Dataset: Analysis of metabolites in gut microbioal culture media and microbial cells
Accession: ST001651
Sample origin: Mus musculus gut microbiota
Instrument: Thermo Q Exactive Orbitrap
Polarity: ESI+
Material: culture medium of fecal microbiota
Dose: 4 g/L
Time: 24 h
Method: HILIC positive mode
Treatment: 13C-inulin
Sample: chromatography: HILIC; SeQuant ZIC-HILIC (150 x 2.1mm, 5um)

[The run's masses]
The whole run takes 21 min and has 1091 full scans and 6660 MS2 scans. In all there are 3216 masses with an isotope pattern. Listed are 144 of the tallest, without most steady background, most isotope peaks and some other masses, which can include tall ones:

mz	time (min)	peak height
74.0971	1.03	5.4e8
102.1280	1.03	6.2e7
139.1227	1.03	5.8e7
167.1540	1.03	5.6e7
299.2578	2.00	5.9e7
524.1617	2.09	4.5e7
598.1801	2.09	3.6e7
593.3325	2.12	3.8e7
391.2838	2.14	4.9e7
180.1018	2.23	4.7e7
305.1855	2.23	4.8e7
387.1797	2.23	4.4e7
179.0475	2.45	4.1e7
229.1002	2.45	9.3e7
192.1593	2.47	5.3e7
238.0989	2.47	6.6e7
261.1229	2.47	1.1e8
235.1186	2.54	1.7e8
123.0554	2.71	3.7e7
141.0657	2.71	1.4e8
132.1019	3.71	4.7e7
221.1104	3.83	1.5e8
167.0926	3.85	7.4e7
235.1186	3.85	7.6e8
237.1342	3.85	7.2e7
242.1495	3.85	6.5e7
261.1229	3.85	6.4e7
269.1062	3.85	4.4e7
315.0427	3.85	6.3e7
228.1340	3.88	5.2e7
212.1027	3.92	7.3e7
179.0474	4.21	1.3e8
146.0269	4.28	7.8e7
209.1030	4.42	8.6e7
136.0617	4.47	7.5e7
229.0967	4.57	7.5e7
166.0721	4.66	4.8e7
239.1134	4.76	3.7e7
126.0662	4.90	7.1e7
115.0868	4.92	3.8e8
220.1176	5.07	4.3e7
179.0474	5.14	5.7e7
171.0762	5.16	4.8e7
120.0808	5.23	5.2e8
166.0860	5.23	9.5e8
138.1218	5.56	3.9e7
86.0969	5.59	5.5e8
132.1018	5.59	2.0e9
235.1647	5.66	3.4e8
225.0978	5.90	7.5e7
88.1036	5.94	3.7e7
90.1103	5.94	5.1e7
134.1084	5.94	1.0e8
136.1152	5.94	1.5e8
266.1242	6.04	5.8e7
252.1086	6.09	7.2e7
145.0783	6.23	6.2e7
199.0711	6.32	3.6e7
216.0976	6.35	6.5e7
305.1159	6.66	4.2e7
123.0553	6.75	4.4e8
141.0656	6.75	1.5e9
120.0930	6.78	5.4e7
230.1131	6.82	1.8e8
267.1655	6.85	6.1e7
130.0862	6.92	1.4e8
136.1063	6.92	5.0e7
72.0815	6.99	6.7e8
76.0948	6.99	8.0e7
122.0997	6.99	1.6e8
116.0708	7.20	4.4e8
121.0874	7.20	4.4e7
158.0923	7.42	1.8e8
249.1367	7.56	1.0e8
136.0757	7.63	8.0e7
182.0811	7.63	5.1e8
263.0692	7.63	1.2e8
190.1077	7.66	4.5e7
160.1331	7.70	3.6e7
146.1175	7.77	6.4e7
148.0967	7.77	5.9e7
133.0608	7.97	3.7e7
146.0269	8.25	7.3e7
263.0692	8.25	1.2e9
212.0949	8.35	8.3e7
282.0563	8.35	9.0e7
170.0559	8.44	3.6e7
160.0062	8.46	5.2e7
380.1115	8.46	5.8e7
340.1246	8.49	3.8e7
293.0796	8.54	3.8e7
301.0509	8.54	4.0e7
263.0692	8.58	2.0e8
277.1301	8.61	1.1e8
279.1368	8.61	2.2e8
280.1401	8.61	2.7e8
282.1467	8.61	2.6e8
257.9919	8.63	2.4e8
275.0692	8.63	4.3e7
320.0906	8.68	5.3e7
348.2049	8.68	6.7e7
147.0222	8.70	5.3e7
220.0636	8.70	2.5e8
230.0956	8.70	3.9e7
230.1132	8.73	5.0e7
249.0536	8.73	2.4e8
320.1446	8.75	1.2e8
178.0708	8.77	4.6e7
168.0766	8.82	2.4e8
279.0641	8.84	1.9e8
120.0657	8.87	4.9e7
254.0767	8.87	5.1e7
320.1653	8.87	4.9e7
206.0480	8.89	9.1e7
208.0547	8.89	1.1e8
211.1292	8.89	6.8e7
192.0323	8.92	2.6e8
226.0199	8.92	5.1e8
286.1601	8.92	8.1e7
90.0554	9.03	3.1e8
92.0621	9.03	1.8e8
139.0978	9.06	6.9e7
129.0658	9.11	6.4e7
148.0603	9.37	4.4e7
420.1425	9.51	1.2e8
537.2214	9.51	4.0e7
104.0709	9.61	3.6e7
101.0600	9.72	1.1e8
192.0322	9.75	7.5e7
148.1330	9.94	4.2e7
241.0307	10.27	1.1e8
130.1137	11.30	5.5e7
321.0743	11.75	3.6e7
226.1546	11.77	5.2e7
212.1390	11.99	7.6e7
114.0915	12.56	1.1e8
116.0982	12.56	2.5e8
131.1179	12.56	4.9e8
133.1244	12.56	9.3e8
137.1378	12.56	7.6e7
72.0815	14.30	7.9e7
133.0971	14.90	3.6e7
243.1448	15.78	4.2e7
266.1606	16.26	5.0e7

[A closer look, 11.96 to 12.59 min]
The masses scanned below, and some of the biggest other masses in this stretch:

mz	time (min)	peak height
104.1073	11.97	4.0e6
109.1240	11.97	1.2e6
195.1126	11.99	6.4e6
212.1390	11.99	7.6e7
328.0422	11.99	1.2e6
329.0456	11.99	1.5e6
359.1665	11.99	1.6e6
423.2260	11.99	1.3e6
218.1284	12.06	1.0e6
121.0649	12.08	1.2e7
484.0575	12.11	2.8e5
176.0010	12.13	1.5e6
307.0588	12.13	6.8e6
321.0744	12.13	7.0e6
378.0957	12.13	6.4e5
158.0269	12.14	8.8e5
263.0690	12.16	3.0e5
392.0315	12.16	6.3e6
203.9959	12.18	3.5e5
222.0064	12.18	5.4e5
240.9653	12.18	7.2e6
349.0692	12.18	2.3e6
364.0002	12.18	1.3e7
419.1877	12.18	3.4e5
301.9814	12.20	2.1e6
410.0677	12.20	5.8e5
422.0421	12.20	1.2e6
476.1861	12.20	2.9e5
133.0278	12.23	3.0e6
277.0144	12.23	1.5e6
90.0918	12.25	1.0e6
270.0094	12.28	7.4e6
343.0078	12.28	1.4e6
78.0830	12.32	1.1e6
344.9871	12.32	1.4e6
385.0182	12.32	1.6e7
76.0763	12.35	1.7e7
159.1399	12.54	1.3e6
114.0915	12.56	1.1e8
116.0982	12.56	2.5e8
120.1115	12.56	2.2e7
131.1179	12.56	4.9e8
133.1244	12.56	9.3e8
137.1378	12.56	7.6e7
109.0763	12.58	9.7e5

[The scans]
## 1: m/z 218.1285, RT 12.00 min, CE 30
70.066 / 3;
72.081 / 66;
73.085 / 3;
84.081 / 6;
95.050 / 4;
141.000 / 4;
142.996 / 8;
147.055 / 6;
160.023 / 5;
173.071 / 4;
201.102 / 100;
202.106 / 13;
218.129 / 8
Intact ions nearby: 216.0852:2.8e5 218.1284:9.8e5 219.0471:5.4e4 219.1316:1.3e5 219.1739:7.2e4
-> Likely formula C12H15N3O ([M+H]+, ion C12H16N3O+). (p = 0.95).
Fragment ions:
218.129: precursor
201.102: C12H13N2O+ (NH3 lost)
147.055: C8H7N2O+ (C4H9N lost)
84.081: C5H10N+
72.081: C4H10N+
Ranked candidates for C12H15N3O [M+H]+:
0.12 3-(4-aminobutyl)quinazolin-4-one, NCCCCn1cnc2ccccc2c1=O
0.04 N-(4-aminobutyl)-4-cyanobenzamide, N#Cc1ccc(C(=O)NCCCCN)cc1 (in silico)
0.84 something else

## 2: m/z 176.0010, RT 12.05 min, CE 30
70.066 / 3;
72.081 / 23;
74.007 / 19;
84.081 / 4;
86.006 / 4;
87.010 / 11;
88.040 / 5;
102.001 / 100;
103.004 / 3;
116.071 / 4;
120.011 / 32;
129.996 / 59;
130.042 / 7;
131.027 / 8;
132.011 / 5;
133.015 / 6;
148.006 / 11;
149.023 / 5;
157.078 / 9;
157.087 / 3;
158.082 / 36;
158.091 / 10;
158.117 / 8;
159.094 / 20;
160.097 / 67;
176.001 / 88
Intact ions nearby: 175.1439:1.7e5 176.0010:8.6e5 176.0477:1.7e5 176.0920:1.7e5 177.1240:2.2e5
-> Likely formula C5H5NO4S ([M+H]+, ion C5H6NO4S+). (p = 0.83).
Fragment ions:
176.001: precursor
148.006: C4H6NO3S+ (CO lost)
132.011: C4H6NO2S+ (CO2 lost)
129.996: C4H4NO2S+ (CH2O2 lost)
120.011: C3H6NO2S+ (C2O2 lost)
102.001: C3H4NOS+ (C2H2O3 lost)
88.040: C3H6NO2+ (C2O2S lost)
74.007: C2H4NS+

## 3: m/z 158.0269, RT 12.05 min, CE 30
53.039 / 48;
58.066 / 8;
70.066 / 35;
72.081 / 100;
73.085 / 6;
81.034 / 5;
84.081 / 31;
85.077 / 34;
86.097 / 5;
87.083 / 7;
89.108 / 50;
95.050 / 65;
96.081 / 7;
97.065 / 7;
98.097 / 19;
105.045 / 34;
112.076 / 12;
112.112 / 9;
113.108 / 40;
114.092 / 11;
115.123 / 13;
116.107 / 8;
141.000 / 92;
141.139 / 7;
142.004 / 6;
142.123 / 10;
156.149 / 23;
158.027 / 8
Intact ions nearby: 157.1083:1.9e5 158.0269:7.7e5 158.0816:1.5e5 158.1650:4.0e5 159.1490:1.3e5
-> Ion formula C6H8NO2S+; adduct and structure open. Some main peaks are unassigned, so the spectrum may be mixed.

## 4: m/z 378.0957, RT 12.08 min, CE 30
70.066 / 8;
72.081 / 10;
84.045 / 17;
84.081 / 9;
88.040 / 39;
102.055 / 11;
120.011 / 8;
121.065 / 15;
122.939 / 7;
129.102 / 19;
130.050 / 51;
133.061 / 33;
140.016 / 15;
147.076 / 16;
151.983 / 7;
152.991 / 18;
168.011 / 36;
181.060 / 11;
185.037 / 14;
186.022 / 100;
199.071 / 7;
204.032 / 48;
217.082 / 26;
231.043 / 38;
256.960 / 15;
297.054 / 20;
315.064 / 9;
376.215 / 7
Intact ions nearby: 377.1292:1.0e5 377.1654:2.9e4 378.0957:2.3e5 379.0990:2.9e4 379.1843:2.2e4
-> Likely formula C13H19N3O8S ([M+H]+, ion C13H20N3O8S+). (p = 0.91). Likely class: Carboxylic acids and derivatives.
Fragment ions:
315.064: C12H15N2O6S+ (CH5NO2 lost)
297.054: C12H13N2O5S+
231.043: C8H11N2O4S+
217.082: C8H13N2O5+
199.071: C8H11N2O4+
186.022: C7H8NO3S+
185.037: C7H9N2O2S+
181.060: C8H9N2O3+
168.011: C7H6NO2S+
151.983: C2H2NO7+
147.076: C5H11N2O3+
140.016: C6H6NOS+
133.061: C4H9N2O3+
130.050: C5H8NO3+
129.102: C6H13N2O+
121.065: C8H9O+
120.011: C3H6NO2S+
102.055: C4H8NO2+
88.040: C3H6NO2+
84.081: C5H10N+
84.045: C4H6NO+
72.081: C4H10N+
70.066: C4H8N+

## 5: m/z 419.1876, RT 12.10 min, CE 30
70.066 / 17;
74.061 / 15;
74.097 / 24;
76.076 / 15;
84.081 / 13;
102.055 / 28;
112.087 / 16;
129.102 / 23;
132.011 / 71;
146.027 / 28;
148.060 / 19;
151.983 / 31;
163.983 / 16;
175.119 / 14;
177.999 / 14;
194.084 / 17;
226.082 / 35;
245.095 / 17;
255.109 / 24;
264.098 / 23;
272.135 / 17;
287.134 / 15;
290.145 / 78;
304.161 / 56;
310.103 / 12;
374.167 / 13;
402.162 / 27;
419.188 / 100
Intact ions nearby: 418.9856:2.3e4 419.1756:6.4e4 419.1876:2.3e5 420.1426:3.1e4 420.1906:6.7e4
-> Neutral losses: NH3 to 402.162, CH3NO to 374.167, C5H7NO3 to 290.145. Small ions: 129.102 C6H13N2O+, 112.087 C5H10N3+, 102.055 C4H8NO2+, 84.081 C5H10N+, 76.076 C3H10NO+, 74.097 C4H12N+, 74.061 C3H8NO+, 70.066 C4H8N+.

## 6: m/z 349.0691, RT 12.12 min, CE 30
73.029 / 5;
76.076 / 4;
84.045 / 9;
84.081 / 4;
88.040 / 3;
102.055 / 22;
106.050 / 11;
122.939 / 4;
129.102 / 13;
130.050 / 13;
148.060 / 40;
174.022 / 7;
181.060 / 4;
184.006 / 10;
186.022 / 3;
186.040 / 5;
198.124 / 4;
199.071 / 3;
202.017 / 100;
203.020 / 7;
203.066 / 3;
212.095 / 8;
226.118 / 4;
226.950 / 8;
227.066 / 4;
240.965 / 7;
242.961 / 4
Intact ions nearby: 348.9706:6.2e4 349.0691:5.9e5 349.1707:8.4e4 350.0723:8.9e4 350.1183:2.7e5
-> Small ions: 130.050 C5H8NO3+, 129.102 C6H13N2O+, 106.050 C3H8NO3+, 102.055 C4H8NO2+, 84.045 C4H6NO+, 73.029 C3H5O2+. Formula candidates: C12H17N2O8S+ 0.26; C14H14N4O5P+ 0.09.

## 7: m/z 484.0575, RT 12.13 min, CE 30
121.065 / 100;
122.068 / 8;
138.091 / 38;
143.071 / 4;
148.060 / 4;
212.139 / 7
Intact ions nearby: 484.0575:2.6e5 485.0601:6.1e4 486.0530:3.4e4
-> Small ions: 138.091 C8H12NO+, 121.065 C8H9O+.

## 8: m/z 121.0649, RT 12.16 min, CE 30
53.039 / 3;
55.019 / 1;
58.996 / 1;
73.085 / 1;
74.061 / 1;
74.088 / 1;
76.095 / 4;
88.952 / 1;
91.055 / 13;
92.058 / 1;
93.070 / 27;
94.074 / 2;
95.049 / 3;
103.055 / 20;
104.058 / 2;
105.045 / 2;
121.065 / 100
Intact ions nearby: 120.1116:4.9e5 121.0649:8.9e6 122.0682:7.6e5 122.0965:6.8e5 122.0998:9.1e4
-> Ion formula C8H9O+; adduct and structure open. (p = 1.00).
Fragment ions:
121.065: precursor
103.055: C8H7+ (H2O lost)
95.049: C6H7O+ (C2H2 lost)
93.070: C7H9+ (CO lost)
91.055: C7H7+ (CH2O lost)
53.039: C4H5+ (C4H4O lost)

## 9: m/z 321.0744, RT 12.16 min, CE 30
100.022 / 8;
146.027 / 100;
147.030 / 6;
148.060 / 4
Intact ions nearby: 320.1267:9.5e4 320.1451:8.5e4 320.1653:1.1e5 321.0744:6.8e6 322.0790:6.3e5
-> Likely formula C11H16N2O7S ([M+H]+, ion C11H17N2O7S+). (p = 0.98). Likely class: Carboxylic acids and derivatives.
Fragment ions:
148.060: C5H10NO4+
146.027: C5H8NO2S+
100.022: C4H6NS+
Ranked candidates for C11H16N2O7S [M+H]+:
0.11 CC1(C(=O)NC(CCC(=O)O)C(=O)O)NC(C(=O)O)CS1 (in silico)
0.06 O=C(O)CCC(NC(=O)C1CSCC(C(=O)O)N1)C(=O)O (in silico)
0.83 something else

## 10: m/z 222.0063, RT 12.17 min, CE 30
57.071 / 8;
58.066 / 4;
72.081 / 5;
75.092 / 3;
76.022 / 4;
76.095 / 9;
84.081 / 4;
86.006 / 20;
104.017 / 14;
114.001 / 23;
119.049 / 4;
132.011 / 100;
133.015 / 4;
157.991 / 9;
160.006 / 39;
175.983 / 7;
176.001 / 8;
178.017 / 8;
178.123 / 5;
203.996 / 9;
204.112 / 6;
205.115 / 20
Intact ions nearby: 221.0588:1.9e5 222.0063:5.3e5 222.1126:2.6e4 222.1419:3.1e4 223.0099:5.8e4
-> Ion formula probably C6H8NO6S+. (p = 0.84).
Fragment ions:
203.996: C6H6NO5S+ (H2O lost)
178.017: C5H8NO4S+ (CO2 lost)
176.001: C5H6NO4S+ (CH2O2 lost)
160.006: C5H6NO3S+ (CH2O3 lost)
157.991: C5H4NO3S+ (CH2O2 + H2O lost)
132.011: C4H6NO2S+ (C2H2O4 lost)
114.001: C4H4NOS+
104.017: C3H6NOS+
86.006: C3H4NS+
76.022: C2H6NS+

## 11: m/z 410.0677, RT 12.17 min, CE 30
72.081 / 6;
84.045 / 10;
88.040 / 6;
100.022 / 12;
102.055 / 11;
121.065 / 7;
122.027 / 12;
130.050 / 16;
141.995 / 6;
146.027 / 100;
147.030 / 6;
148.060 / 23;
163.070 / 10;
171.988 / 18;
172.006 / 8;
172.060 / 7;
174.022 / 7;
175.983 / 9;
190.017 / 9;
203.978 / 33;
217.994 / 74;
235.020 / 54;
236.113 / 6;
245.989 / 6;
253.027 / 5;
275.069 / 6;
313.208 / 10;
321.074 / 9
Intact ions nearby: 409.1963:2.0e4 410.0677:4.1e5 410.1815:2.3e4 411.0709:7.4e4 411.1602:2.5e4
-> Small ions: 130.050 C5H8NO3+, 121.065 C8H9O+, 102.055 C4H8NO2+, 88.040 C3H6NO2+, 84.045 C4H6NO+, 72.081 C4H10N+. Formula candidates: C13H20N3O8S2+ 0.20.

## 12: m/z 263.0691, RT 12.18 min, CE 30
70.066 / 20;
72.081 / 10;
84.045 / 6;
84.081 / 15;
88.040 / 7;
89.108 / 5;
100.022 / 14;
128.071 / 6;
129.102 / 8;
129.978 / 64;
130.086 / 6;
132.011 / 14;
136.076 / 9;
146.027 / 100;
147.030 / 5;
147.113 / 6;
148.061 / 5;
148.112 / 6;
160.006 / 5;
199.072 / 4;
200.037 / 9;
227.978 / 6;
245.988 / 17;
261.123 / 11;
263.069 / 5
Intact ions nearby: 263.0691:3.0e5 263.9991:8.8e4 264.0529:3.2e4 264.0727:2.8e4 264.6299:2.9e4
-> Likely formula C9H14N2O5S ([M+H]+, ion C9H15N2O5S+). (p = 0.79).
Fragment ions:
263.069: precursor
200.037: C8H10NO3S+ (CH5NO2 lost)
199.072: C8H11N2O4+ (CH4OS lost)
160.006: C5H6NO3S+
148.061: C5H10NO4+
147.113: C6H15N2O2+
146.027: C5H8NO2S+
136.076: C8H10NO+
132.011: C4H6NO2S+
130.086: C6H12NO2+
129.978: C3NO5+
129.102: C6H13N2O+
128.071: C6H10NO2+
100.022: C4H6NS+
88.040: C3H6NO2+
84.081: C5H10N+
84.045: C4H6NO+
72.081: C4H10N+
70.066: C4H8N+

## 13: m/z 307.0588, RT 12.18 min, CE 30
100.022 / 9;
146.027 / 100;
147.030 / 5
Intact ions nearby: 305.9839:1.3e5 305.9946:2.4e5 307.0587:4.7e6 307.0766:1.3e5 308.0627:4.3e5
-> Likely formula C10H14N2O7S ([M+H]+, ion C10H15N2O7S+). (p = 0.96). Likely class: Carboxylic acids and derivatives.
Fragment ions:
146.027: C5H8NO2S+
100.022: C4H6NS+
Ranked candidates for C10H14N2O7S [M+H]+:
0.09 O=C(O)CC(NC(=O)C1CSCC(C(=O)O)N1)C(=O)O (in silico)
0.08 CC1(C(=O)NC(CC(=O)O)C(=O)O)NC(C(=O)O)CS1 (in silico)
0.83 something else

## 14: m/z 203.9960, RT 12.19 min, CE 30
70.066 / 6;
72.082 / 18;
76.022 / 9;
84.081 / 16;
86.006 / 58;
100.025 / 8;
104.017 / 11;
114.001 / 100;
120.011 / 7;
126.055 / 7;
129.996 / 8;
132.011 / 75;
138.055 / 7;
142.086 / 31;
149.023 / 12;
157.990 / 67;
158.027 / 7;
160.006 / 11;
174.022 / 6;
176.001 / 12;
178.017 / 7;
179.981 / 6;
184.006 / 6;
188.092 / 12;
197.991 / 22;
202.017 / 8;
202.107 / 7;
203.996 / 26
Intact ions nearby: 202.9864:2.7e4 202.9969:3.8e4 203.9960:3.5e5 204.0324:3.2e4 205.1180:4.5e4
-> Ion formula C6H6NO5S+; adduct and structure open. (p = 0.91).
Fragment ions:
203.996: precursor
176.001: C5H6NO4S+ (CO lost)
160.006: C5H6NO3S+ (CO2 lost)
157.990: C5H4NO3S+ (CH2O2 lost)
132.011: C4H6NO2S+ (C2O3 lost)
129.996: C4H4NO2S+ (C2H2O3 lost)
120.011: C3H6NO2S+ (C3O3 lost)
114.001: C4H4NOS+ (C2H2O4 lost)
104.017: C3H6NOS+ (C3O4 lost)
86.006: C3H4NS+

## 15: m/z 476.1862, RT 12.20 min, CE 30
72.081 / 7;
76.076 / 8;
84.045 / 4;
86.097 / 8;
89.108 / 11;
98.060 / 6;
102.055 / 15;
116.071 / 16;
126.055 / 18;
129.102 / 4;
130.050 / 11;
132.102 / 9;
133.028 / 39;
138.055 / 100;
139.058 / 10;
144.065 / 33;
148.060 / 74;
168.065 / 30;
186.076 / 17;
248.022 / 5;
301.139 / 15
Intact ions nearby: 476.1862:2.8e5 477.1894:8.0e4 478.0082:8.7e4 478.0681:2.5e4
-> Level 3: C19H29N3O11 | [M+H]+ | (anNAM)-Ae or isomer | CC(=O)NC1C2OCC(O2)C(O)C1OC(C)C(=O)NC(C)C(=O)NC(CCC(=O)O)C(=O)O.
Fragment ions:
301.139: C13H21N2O6+
186.076: C8H12NO4+
168.065: C8H10NO3+
148.060: C5H10NO4+
144.065: C6H10NO3+
138.055: C7H8NO2+
130.050: C5H8NO3+
129.102: C6H13N2O+
126.055: C6H8NO2+
116.071: C5H10NO2+
102.055: C4H8NO2+
98.060: C5H8NO+

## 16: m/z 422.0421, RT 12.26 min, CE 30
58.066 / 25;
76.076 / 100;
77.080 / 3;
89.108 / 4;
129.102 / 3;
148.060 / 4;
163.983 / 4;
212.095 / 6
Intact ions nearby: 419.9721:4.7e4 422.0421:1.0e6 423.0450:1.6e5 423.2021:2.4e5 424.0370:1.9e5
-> Small ions: 76.076 C3H10NO+. Formula candidates: C14H17ClN3O8S+ 0.09.

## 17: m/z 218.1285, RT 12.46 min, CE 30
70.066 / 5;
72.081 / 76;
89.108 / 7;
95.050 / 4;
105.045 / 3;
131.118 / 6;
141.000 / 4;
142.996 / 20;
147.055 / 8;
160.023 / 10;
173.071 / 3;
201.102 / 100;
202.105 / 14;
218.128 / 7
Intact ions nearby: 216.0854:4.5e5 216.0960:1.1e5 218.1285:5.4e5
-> Likely formula C12H15N3O ([M+H]+, ion C12H16N3O+). (p = 0.95).
Fragment ions:
218.128: precursor
201.102: C12H13N2O+ (NH3 lost)
147.055: C8H7N2O+ (C4H9N lost)
72.081: C4H10N+
70.066: C4H8N+
Ranked candidates for C12H15N3O [M+H]+:
0.12 3-(4-aminobutyl)quinazolin-4-one, NCCCCn1cnc2ccccc2c1=O
0.04 N-(4-aminobutyl)-4-cyanobenzamide, N#Cc1ccc(C(=O)NCCCCN)cc1 (in silico)
0.84 something else

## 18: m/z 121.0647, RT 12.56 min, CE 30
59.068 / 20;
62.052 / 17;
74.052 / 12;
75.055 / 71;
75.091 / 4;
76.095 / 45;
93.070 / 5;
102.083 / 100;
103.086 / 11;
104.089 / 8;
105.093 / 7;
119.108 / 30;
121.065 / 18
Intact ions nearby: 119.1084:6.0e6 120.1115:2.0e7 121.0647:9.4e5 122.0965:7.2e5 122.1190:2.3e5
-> Ion formula C8H9O+; adduct and structure open. This scan alone may not settle the call. Some main peaks are unassigned, so the spectrum may be mixed.

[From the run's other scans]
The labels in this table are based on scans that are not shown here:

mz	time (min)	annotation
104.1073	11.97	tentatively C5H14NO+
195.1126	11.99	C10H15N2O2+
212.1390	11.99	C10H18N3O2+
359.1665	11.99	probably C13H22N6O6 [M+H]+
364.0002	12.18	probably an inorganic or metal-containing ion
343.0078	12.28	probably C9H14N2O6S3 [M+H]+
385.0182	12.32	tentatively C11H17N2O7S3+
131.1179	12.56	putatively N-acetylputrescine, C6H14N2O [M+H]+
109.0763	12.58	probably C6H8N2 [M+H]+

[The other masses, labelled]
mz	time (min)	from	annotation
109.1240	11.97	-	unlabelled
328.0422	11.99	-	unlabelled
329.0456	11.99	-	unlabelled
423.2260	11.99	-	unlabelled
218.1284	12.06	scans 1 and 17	probably C12H15N3O [M+H]+
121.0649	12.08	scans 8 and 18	C8H9O+
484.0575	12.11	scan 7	unlabelled
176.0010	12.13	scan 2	probably C5H5NO4S [M+H]+
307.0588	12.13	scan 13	probably C10H14N2O7S [M+H]+
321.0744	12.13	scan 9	probably C11H16N2O7S [M+H]+
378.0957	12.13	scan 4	probably C13H19N3O8S [M+H]+
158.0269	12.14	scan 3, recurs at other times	probably C6H8NO2S+ (the spectrum may be mixed) (perhaps background, or a peak's tail)
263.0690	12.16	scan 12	probably C9H14N2O5S [M+H]+
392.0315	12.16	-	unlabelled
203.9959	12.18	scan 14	C6H6NO5S+
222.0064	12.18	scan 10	tentatively C6H8NO6S+
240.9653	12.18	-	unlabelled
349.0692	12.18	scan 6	unlabelled
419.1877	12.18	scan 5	unlabelled
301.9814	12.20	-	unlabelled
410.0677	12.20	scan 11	unlabelled
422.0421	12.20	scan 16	unlabelled
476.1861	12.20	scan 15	tentatively (anNAM)-Ae or an isomer, C19H29N3O11 [M+H]+
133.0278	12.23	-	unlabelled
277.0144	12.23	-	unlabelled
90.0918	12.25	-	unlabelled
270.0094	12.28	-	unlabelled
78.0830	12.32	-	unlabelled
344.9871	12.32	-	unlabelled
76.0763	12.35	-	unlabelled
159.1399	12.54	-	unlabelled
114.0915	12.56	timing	probably [M+H-NH3]+ of the molecule that gives 131.1179 (putatively N-acetylputrescine)
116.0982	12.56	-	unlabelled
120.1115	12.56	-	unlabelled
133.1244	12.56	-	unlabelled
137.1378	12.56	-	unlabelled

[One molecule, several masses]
- At 12.56 min, 2 masses probably come from one molecule, putatively N-acetylputrescine (C6H14N2O): 131.1179 [M+H]+ and 114.0915 [M+H-NH3]+.